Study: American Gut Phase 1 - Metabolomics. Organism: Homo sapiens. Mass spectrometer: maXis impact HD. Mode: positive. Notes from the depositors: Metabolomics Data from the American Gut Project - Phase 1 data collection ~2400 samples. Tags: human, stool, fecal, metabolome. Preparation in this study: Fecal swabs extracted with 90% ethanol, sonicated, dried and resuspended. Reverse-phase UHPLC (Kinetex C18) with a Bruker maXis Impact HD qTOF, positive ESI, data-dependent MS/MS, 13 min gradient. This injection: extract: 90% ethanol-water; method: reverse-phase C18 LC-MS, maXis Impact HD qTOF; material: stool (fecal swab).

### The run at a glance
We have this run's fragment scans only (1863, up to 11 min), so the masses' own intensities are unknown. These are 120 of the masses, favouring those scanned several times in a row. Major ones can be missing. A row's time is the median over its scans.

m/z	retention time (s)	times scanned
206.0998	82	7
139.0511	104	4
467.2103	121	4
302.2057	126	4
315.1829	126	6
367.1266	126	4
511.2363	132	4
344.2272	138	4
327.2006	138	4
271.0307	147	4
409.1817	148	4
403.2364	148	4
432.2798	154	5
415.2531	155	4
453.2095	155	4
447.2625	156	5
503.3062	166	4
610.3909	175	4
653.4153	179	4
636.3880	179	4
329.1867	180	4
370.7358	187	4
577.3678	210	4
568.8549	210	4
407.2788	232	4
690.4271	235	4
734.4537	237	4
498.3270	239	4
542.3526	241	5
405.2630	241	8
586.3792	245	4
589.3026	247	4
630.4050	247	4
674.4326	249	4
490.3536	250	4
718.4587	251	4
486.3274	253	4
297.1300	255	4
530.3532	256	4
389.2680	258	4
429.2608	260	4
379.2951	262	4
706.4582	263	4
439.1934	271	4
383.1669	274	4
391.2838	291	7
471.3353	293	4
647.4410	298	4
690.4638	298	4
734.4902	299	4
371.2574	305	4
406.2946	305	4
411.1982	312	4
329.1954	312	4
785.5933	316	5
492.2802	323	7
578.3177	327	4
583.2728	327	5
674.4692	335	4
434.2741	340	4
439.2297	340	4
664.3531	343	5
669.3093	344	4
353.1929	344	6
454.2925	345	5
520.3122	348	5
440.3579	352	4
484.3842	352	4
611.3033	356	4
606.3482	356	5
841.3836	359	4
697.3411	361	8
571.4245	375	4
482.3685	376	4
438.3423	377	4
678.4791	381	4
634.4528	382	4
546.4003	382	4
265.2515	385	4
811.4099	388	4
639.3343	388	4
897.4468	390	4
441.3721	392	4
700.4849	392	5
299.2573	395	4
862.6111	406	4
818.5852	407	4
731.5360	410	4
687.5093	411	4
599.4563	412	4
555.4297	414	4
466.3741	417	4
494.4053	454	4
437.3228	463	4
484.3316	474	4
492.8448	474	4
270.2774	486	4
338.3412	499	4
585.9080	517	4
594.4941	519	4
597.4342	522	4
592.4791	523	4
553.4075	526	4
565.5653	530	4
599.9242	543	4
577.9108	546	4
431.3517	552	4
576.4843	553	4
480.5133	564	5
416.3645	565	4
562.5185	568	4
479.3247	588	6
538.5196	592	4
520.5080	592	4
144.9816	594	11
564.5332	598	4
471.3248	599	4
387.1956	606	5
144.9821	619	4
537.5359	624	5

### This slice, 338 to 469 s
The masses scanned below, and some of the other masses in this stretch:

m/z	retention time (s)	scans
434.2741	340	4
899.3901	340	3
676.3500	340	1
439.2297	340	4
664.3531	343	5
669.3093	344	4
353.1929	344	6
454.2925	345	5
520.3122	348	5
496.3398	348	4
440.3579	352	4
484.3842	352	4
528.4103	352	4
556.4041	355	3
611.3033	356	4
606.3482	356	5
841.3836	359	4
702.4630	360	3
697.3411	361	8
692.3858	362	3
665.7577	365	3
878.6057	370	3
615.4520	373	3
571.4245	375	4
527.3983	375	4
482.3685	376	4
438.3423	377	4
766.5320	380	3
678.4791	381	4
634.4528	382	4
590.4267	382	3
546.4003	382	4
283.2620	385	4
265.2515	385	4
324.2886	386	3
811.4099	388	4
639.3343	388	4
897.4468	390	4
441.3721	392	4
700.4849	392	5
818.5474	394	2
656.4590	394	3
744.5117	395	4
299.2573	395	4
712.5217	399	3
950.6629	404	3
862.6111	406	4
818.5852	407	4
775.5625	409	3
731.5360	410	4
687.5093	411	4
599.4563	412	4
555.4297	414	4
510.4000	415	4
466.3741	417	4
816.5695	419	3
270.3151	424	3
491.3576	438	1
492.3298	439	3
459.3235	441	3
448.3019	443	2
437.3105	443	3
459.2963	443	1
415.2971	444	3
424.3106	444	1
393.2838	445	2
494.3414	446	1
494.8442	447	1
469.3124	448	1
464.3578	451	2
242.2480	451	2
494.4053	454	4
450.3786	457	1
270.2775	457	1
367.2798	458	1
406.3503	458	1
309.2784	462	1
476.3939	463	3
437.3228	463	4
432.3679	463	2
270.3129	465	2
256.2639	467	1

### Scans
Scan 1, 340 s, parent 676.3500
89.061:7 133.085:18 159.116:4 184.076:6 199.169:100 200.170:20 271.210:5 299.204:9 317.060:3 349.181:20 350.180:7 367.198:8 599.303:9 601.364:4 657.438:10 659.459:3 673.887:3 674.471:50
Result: Best ion formula, uncertain: C32H54NO14+. This ion alone may not settle the call.
Annotated peaks: m/z 133.085 C6H13O3+; m/z 159.116 C12H15+; m/z 184.076 C12H10NO+; m/z 199.169 C12H23O2+; m/z 349.181 C26H23N+•; m/z 350.180 C15H28NO8+; m/z 599.303 C30H47O12+

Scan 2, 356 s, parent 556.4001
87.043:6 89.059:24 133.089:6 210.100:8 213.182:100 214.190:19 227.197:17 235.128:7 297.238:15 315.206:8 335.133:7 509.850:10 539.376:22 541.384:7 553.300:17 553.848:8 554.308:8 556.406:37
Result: Best ion formula, uncertain: C34H54NO5+. This spectrum alone may not be enough to confirm it.
Annotated peaks: m/z 87.043 C4H7O2+; m/z 213.182 C13H25O2+

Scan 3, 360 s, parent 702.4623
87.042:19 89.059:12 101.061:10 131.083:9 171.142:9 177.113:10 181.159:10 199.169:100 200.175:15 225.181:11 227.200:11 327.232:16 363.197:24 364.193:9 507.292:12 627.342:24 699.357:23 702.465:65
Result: By mass alone: 89.059 C4H9O2+. No confident formula. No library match.

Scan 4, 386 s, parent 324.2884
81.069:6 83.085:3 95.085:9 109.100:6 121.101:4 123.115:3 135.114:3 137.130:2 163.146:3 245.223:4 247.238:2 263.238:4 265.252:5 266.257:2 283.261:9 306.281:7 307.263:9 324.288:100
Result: The ion is C20H38NO2+.
Annotated peaks: m/z 81.069 C6H9+; m/z 83.085 C6H11+; m/z 95.085 C7H11+; m/z 109.100 C8H13+; m/z 163.146 C12H19+; m/z 265.252 C18H33O+; m/z 283.261 C18H35O2+; m/z 324.288 C20H38NO2+ precursor

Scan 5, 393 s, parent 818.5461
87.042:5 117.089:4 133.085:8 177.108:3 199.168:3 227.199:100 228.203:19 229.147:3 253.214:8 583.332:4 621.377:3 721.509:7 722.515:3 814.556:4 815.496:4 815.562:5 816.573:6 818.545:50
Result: Ion C39H80NO16+, likely [M+NH4]+ of C39H76O16; structure open.
Annotated peaks: m/z 133.085 C6H13O3+; m/z 227.199 C14H27O2+; m/z 253.214 C16H29O2+; m/z 721.509 C38H73O12+; m/z 818.545 C39H80NO16+ precursor

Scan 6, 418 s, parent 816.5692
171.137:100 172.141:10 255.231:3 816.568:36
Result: Ion C40H82NO15+, likely [M+NH4]+ of C40H78O15; structure open.
Possible structures for C40H78O15 [M+NH4]+ (probability): 43% CCCCCCCC(=O)OCCOCCOCCOCCOCCOCCOCCOCCOCCOCCOCCOCCOC(=O)CCCCCCC; 12% CCCCCCCCCC(=O)OCCOCCOCCOCCOCCOCCOCCOCCOCCOCCOCCOCCOC(=O)CCCCC; 11% CCCCC(CC)C(=O)OCCOCCOCCOCCOCCOCCOCCOCCOCCOCCOCCOCCOC(=O)C(CC)CCCC; 9% CCCCCCCC(=O)OCCOCCOCCOCCOCCOCCOCCOCCOCCOCCOCCOCCOC(=O)C(CC)CCCC; 25% none of these
Annotated peaks: m/z 171.137 C10H19O2+; m/z 816.568 C40H82NO15+ precursor

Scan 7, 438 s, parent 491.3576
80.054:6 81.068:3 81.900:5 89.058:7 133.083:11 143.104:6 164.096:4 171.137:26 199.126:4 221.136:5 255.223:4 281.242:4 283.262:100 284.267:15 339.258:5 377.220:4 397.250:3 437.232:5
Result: The ion is C26H51O8+.
Possible structures for C26H50O8 [M+H]+ (probability): 14% CCCCCCCCCCCCCCCC(=O)OCCOCCOCCOCCOCC(=O)O; 5% CCCCC(CC)C(=O)OCCOCCOCCOCCOCCOC(=O)C(CC)CCCC; 4% CCCCCCCC(=O)OCCOCCOCCOCCOCCOC(=O)CCCCCCC; 3% CCCCCCCC(=O)OCCOCCOCCOCCOCCOC(=O)C(CC)CCCC; 74% none of these
Annotated peaks: m/z 171.137 C10H19O2+; m/z 221.136 C10H21O5+; m/z 283.262 C18H35O2+

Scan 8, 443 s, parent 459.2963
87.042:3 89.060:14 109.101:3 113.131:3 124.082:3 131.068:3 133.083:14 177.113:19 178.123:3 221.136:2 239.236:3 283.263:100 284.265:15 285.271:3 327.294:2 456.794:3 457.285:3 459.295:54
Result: Best ion formula, uncertain: C28H40N2NaO2+. This ion alone may not settle the call.
Annotated peaks: m/z 283.263 C18H35O2+; m/z 459.295 C28H40N2NaO2+ precursor

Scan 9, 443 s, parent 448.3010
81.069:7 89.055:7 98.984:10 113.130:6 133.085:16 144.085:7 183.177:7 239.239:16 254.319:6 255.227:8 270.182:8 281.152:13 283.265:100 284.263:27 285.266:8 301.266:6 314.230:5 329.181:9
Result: By mass alone: 133.085 C6H13O3+, 81.069 C6H9+. No confident formula. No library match.

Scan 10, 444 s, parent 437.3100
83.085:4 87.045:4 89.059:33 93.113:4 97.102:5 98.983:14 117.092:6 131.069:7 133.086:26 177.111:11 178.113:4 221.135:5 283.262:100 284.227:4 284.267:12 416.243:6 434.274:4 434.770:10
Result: Best ion formula, uncertain: C22H45O8+. A better scan would help confirm this.
Annotated peaks: m/z 89.059 C4H9O2+; m/z 131.069 C6H11O3+; m/z 283.262 C18H35O2+

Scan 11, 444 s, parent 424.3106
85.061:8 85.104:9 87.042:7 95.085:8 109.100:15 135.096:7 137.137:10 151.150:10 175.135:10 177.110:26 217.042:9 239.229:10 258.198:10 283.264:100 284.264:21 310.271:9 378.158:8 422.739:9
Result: By mass alone: 109.100 C8H13+, 95.085 C7H11+. No confident formula. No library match.

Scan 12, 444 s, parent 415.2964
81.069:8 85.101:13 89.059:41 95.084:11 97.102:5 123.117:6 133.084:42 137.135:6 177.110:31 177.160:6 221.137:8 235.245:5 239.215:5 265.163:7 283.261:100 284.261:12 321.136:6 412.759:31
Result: By mass alone: 95.084 C7H11+, 89.059 C4H9O2+, 85.101 C6H13+, 81.069 C6H9+. No confident formula. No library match.

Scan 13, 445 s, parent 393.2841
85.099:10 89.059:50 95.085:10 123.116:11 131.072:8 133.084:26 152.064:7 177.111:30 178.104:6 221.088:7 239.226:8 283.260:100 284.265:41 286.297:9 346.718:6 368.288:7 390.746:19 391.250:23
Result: By mass alone: 123.116 C9H15+, 95.085 C7H11+, 89.059 C4H9O2+. No confident formula. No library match.

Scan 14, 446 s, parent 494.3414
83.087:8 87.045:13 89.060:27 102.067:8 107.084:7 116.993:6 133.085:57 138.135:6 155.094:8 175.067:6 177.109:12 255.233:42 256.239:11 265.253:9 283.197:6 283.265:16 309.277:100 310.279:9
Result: By mass alone: 107.084 C8H11+, 89.060 C4H9O2+. No confident formula. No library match.

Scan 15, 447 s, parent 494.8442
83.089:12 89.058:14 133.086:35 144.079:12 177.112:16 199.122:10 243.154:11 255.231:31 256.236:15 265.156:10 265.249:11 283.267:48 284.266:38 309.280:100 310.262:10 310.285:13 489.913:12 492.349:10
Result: By mass alone: 133.086 C6H13O3+, 89.058 C4H9O2+. No confident formula. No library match.

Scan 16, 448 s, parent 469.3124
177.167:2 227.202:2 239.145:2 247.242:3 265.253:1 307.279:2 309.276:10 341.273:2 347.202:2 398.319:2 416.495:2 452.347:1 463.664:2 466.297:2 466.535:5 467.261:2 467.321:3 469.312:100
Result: Best ion formula, uncertain: C24H46NaO7+. This ion alone may not settle the call.

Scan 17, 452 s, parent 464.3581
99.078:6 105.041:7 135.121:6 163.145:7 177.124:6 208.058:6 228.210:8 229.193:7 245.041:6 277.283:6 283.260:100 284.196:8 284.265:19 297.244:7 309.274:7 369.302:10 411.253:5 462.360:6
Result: Best ion formula, uncertain: C24H50NO7+.
Annotated peaks: m/z 229.193 C17H25+; m/z 283.260 C18H35O2+

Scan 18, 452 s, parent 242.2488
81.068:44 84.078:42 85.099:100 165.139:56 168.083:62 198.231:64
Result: Best ion formula, uncertain: C15H32NO+. A better scan would help confirm this.

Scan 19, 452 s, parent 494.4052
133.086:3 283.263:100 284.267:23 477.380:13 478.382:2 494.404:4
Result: The ion is C26H56NO7+. Some main peaks are unassigned, so the spectrum may be mixed.

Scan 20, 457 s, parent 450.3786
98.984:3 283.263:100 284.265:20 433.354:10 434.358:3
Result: The ion is C24H52NO6+. Some main peaks are unassigned, so the spectrum may be mixed.

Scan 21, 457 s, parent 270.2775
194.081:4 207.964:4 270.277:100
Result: Best ion formula, uncertain: C17H36NO+. A better scan would help confirm this.

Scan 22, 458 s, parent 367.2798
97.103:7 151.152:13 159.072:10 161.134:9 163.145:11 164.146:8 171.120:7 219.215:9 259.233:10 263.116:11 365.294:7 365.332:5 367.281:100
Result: Best ion formula, uncertain: C20H40NaO4+. A better scan would help confirm this.

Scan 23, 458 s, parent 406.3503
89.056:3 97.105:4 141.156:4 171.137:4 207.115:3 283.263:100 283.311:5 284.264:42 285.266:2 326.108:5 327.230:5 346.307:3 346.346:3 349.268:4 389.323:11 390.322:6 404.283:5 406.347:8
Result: Best ion formula, uncertain: C22H48NO5+. A better scan would help confirm this. Some main peaks are unassigned, so the spectrum may be mixed.

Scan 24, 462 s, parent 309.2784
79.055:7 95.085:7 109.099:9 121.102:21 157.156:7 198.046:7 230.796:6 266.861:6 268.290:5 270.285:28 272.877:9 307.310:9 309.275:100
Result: The ion is C20H37O2+. A better scan would help confirm this.

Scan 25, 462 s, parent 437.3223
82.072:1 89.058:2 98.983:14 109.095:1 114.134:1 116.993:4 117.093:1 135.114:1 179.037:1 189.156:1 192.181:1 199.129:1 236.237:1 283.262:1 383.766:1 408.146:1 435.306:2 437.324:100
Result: Best ion formula, uncertain: C24H46NaO5+. This ion alone may not settle the call.
Annotated peaks: m/z 199.129 C9H20NaO3+; m/z 283.262 C18H35O2+; m/z 437.324 C24H46NaO5+ precursor

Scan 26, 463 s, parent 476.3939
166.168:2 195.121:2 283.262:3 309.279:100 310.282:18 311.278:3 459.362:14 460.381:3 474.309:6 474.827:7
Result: The ion is C26H54NO6+. Some main peaks are unassigned, so the spectrum may be mixed.

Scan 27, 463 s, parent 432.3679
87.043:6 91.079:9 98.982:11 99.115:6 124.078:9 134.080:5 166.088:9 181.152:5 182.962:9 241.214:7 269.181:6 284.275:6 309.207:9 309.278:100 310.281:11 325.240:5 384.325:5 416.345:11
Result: The ion is C24H50NO5+. This ion alone may not settle the call. Some main peaks are unassigned, so the spectrum may be mixed.

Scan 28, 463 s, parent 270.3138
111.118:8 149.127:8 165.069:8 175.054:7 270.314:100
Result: Best ion formula, uncertain: C18H40N+. A better scan would help confirm this.

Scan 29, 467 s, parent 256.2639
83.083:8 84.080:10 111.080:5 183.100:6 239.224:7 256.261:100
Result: Ion C16H34NO+, likely [M+H]+ of C16H33NO; structure open.

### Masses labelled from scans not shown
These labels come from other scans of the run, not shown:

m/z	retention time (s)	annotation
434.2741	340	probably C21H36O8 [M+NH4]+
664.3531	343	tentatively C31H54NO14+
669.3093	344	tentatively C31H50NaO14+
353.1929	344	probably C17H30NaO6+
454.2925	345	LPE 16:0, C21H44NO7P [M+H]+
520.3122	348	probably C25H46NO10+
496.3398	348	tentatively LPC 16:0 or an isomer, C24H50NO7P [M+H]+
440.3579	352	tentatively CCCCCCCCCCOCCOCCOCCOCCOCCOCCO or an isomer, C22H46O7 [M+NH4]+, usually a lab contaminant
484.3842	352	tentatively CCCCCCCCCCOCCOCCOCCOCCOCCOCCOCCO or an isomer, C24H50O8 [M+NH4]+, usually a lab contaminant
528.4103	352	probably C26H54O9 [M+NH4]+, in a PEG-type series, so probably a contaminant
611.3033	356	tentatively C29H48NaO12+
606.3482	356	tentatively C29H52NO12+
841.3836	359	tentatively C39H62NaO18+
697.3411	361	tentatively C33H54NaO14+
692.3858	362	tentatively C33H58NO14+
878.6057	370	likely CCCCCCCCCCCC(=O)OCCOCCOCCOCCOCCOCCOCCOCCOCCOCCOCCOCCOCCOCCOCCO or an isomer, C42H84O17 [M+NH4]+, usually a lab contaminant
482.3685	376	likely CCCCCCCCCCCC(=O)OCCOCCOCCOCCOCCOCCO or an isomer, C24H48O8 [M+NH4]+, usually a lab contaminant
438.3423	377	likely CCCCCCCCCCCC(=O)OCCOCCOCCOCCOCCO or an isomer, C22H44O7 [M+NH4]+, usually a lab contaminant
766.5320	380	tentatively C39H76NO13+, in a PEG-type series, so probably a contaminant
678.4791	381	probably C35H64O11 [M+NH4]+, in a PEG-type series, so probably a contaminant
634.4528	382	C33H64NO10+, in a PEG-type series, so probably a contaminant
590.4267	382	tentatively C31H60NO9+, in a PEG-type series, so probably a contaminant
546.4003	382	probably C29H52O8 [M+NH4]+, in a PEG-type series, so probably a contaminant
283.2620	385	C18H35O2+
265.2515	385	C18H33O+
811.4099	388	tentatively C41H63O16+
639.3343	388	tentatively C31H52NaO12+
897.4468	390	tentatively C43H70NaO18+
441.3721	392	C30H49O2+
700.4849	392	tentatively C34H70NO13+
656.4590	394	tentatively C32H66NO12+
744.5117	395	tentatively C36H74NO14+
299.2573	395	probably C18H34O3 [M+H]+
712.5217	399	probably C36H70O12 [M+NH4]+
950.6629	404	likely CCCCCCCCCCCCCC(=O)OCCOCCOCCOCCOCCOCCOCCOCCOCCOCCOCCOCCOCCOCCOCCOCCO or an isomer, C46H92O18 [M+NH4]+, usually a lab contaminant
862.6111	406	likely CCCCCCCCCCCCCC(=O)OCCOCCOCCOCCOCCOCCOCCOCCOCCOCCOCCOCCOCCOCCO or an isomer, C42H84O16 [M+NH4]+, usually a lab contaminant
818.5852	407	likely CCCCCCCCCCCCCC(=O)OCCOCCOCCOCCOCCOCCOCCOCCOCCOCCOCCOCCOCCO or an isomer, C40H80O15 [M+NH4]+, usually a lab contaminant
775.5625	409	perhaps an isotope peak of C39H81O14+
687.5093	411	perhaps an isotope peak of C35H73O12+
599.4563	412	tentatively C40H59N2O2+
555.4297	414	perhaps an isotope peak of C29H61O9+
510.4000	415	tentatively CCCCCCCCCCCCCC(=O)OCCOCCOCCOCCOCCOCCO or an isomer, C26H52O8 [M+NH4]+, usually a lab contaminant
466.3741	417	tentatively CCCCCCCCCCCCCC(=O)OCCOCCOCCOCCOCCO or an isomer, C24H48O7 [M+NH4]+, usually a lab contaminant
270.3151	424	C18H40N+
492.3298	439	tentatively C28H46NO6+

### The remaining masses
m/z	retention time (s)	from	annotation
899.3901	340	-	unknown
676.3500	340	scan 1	tentatively C32H54NO14+
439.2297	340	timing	probably [M+Na]+ of the molecule that gives 434.2741 (C21H36O8)
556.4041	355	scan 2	tentatively C34H54NO5+
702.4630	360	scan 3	unknown
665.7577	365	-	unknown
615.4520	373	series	probably a PEG-type polymer or detergent, one of a series with steps of C2H4O
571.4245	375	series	probably a PEG-type polymer or detergent, one of a series with steps of C2H4O
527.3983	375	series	probably a PEG-type polymer or detergent, one of a series with steps of C2H4O
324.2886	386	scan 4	C20H38NO2+
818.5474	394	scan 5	probably C39H76O16 [M+NH4]+
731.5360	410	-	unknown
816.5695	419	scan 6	probably C40H78O15 [M+NH4]+
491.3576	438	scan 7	C26H51O8+
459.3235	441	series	probably a PEG-type polymer or detergent, one of a series with steps of C2H4O
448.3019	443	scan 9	unknown
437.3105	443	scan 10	tentatively C22H45O8+, in a PEG-type series, so probably a contaminant
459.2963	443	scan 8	tentatively C28H40N2NaO2+
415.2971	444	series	probably a PEG-type polymer or detergent, one of a series with steps of C2H4O
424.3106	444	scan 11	unknown
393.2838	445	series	probably a PEG-type polymer or detergent, one of a series with steps of C2H4O
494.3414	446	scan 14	unknown
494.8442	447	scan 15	unknown
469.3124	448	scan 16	tentatively C24H46NaO7+
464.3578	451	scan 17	tentatively C24H50NO7+
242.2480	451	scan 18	tentatively C15H32NO+
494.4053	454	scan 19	probably C26H56NO7+ (the spectrum may be mixed)
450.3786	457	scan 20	probably C24H52NO6+ (the spectrum may be mixed)
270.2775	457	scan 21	tentatively C17H36NO+
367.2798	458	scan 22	tentatively C20H40NaO4+
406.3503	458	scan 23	tentatively C22H48NO5+ (the spectrum may be mixed)
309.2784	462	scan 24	probably C20H37O2+
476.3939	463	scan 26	probably C26H54NO6+ (the spectrum may be mixed)
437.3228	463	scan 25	tentatively C24H46NaO5+
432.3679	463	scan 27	probably C24H50NO5+ (the spectrum may be mixed)
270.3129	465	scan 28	tentatively C18H40N+
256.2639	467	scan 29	probably C16H33NO [M+H]+

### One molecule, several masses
- At 340 s, 2 masses probably come from one molecule, C21H36O8: 434.2741 [M+NH4]+ and 439.2297 [M+Na]+.